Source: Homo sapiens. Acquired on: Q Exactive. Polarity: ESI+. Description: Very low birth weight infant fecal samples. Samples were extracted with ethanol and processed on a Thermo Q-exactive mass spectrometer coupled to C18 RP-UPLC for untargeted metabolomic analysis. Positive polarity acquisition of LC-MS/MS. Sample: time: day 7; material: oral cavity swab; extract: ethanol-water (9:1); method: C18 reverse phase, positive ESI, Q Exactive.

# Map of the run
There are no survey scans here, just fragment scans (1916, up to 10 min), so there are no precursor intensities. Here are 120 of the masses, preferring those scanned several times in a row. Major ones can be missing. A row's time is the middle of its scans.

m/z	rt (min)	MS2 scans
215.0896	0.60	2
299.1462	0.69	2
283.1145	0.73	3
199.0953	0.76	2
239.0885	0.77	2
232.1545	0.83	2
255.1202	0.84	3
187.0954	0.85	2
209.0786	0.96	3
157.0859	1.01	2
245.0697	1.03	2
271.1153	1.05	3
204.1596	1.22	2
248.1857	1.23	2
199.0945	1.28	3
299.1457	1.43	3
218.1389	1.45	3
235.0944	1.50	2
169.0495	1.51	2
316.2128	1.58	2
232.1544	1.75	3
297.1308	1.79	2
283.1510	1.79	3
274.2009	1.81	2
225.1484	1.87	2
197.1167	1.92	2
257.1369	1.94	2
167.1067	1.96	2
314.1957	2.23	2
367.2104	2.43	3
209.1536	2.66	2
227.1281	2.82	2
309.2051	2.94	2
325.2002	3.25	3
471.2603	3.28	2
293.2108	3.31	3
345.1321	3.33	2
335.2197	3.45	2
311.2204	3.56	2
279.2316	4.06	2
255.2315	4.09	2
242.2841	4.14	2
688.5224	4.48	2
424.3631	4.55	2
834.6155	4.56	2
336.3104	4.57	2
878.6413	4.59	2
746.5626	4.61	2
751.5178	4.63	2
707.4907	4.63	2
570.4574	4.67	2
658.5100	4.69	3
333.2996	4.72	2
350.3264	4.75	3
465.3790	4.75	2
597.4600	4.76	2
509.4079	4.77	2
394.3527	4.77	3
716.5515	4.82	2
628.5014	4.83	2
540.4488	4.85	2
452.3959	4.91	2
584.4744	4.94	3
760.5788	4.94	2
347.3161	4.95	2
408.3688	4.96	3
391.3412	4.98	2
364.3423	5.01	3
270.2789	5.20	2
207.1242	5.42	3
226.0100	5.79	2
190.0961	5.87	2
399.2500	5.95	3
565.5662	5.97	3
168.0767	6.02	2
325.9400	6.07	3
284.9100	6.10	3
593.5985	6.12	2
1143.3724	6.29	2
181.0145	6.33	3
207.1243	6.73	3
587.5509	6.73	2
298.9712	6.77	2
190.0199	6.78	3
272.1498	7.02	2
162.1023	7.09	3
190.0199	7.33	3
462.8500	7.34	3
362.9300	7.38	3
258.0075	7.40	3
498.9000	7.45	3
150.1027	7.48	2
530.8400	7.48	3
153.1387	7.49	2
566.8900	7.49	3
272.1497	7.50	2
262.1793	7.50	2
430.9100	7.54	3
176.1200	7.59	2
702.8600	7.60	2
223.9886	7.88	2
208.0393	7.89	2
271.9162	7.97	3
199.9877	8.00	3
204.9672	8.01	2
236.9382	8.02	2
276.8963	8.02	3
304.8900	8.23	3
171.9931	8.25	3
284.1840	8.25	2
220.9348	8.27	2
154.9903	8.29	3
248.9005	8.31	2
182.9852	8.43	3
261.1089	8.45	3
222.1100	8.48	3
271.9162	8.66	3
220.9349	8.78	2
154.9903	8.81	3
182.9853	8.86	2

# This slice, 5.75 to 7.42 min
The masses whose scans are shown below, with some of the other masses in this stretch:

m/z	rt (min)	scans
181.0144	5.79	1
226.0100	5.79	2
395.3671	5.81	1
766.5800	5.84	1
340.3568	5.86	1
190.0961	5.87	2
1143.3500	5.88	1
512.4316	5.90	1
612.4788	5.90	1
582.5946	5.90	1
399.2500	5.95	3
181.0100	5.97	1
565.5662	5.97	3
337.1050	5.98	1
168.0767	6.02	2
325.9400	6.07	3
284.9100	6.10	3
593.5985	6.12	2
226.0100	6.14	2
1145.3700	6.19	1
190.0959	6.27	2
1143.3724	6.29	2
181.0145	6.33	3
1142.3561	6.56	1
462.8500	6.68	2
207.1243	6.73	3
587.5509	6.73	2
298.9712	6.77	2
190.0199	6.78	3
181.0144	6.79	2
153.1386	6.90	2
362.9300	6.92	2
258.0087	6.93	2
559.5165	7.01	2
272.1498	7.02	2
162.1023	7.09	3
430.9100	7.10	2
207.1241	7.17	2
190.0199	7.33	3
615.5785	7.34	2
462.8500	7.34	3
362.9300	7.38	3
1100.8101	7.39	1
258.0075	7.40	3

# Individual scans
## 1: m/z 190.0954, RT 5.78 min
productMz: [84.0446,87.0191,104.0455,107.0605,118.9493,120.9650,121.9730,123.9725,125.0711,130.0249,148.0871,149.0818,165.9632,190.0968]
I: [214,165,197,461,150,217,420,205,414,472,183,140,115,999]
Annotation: Low-mass fragments fit 84.0446 C4H6NO+. Commonly read as 84.0446 (glutamate or glutamine fragment), though other structures fit.

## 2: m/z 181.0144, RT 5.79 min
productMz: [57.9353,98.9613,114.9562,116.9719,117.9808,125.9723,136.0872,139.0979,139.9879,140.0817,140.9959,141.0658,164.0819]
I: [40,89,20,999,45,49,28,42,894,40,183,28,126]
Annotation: Likely nickel adduct ion: NiC6H9N3+. Estimated probability 0.54.

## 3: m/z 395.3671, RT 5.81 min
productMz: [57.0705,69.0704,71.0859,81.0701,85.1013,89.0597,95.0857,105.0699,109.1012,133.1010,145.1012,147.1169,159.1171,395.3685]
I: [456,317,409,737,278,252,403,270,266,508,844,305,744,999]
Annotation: Ion C29H47+, likely [M+H-2H2O]+ of C29H50O2; structure open. Estimated probability 0.85. Likely class: Steroids and steroid derivatives.

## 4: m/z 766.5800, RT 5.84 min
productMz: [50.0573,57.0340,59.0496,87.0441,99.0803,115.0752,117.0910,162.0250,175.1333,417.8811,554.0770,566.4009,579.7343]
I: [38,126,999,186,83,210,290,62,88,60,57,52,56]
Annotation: Low-mass fragments fit 87.0441 C4H7O2+, 59.0496 C3H7O+, 57.0340 C3H5O+.

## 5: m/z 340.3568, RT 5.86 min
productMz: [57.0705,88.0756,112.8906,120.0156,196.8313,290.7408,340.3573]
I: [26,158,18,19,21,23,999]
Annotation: Ion formula probably C22H46NO+. Estimated probability 0.86.
Structure candidates for C22H45NO [M+H]+, most likely first: Docosanamide, CCCCCCCCCCCCCCCCCCCCCC(N)=O 15%; 4-octadecylmorpholine, CCCCCCCCCCCCCCCCCCN1CCOCC1 9%; 4-(16-methylheptadecyl)morpholine, CC(C)CCCCCCCCCCCCCCCN1CCOCC1 4%; 2-methyl-N-octadecylpropanamide, CCCCCCCCCCCCCCCCCCNC(=O)C(C)C 4%; none of these 68%

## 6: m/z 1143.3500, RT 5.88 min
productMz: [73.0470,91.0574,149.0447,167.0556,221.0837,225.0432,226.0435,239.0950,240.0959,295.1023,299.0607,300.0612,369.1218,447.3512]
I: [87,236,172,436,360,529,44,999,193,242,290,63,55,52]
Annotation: Likely siloxane background ion. Estimated probability 0.95.

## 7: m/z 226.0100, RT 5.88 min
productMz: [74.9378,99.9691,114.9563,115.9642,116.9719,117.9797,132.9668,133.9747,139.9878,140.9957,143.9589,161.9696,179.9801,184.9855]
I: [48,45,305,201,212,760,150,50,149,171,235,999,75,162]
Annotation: Likely inorganic or metal-containing ion. Estimated probability 0.80.

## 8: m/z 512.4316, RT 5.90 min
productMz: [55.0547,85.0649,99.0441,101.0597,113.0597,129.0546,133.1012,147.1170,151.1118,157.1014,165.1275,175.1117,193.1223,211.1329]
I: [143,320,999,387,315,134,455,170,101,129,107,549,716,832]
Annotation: Ion C30H58NO5+, likely [M+NH4]+ of C30H54O5; structure open. Estimated probability 0.77.

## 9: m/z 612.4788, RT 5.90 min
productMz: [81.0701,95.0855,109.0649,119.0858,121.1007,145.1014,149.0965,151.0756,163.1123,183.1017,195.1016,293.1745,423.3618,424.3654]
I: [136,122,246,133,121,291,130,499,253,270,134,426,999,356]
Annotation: Ion formula probably C35H66NO7+. This scan alone may not settle the call. Estimated probability 0.60.

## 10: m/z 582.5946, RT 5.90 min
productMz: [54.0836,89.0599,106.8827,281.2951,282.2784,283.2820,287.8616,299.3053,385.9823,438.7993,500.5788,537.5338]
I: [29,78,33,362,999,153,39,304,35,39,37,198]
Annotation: Ion C36H76N3O2+, likely [M+NH4]+ of C36H72N2O2; structure open. Estimated probability 0.81.
Structure candidates for C36H72N2O2 [M+NH4]+, most likely first: N-[2-(hexadecanoylamino)ethyl]octadecanamide, CCCCCCCCCCCCCCCCCC(=O)NCCNC(=O)CCCCCCCCCCCCCCC 62%; none of these 38%

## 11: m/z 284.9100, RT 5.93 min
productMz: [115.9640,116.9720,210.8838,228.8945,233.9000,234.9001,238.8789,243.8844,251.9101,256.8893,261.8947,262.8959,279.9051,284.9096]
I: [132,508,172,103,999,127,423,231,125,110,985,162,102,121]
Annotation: Likely inorganic or metal-containing ion. Estimated probability 0.80.

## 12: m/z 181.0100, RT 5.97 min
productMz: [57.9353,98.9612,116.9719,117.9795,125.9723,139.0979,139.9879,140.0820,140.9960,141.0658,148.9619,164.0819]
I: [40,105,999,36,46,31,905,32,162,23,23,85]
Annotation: Likely inorganic or metal-containing ion. This scan alone may not settle the call. Estimated probability 0.77.

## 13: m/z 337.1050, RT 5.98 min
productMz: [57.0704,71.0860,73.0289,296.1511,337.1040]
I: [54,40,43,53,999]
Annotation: Ion formula probably C18H18NaO5+. Estimated probability 0.51.

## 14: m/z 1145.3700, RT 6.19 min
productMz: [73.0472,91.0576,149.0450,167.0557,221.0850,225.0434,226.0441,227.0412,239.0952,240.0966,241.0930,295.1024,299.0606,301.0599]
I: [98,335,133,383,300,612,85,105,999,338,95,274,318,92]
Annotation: Likely siloxane background ion. Estimated probability 0.95.

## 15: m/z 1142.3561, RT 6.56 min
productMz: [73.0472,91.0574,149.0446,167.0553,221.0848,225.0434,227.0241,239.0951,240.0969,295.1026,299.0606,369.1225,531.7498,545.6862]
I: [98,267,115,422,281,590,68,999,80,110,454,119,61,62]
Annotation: Likely siloxane background ion. Estimated probability 0.95.

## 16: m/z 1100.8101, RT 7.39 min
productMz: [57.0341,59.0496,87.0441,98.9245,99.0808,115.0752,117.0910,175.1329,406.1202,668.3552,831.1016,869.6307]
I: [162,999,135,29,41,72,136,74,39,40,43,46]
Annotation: Low-mass fragments fit 87.0441 C4H7O2+, 59.0496 C3H7O+, 57.0341 C3H5O+.

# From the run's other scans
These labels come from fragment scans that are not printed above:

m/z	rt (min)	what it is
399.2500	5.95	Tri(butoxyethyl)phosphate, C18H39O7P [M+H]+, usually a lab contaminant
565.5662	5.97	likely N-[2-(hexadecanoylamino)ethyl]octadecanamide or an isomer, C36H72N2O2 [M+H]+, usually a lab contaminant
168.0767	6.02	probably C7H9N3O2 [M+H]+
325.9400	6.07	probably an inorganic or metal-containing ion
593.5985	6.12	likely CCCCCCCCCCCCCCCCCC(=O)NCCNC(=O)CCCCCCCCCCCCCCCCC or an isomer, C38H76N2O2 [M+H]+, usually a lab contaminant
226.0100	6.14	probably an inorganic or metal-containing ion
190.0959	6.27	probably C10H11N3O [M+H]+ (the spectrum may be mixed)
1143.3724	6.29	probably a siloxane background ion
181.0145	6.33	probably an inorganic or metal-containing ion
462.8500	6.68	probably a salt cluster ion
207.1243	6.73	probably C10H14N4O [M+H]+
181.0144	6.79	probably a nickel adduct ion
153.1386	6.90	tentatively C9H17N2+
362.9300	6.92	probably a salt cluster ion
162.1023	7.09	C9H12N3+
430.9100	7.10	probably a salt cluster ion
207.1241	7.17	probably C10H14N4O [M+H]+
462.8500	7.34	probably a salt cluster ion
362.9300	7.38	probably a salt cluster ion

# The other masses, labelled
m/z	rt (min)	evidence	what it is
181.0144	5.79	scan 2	probably a nickel adduct ion
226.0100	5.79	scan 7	probably an inorganic or metal-containing ion
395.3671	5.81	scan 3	probably C29H50O2 [M+H-2H2O]+
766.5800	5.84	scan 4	unknown
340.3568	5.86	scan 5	tentatively C22H46NO+
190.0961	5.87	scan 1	unknown
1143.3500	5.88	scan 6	probably a siloxane background ion
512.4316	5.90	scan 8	probably C30H54O5 [M+NH4]+
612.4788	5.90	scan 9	tentatively C35H66NO7+
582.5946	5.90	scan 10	probably C36H72N2O2 [M+NH4]+
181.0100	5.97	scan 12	probably an inorganic or metal-containing ion
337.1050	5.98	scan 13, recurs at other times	tentatively C18H18NaO5+ (perhaps background, or a peak's tail)
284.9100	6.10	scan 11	probably an inorganic or metal-containing ion
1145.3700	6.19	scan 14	probably a siloxane background ion
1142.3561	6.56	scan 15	probably a siloxane background ion
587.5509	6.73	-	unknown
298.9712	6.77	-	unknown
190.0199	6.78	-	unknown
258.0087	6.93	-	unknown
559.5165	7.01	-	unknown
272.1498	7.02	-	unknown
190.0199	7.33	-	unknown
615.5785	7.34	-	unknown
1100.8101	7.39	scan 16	unknown
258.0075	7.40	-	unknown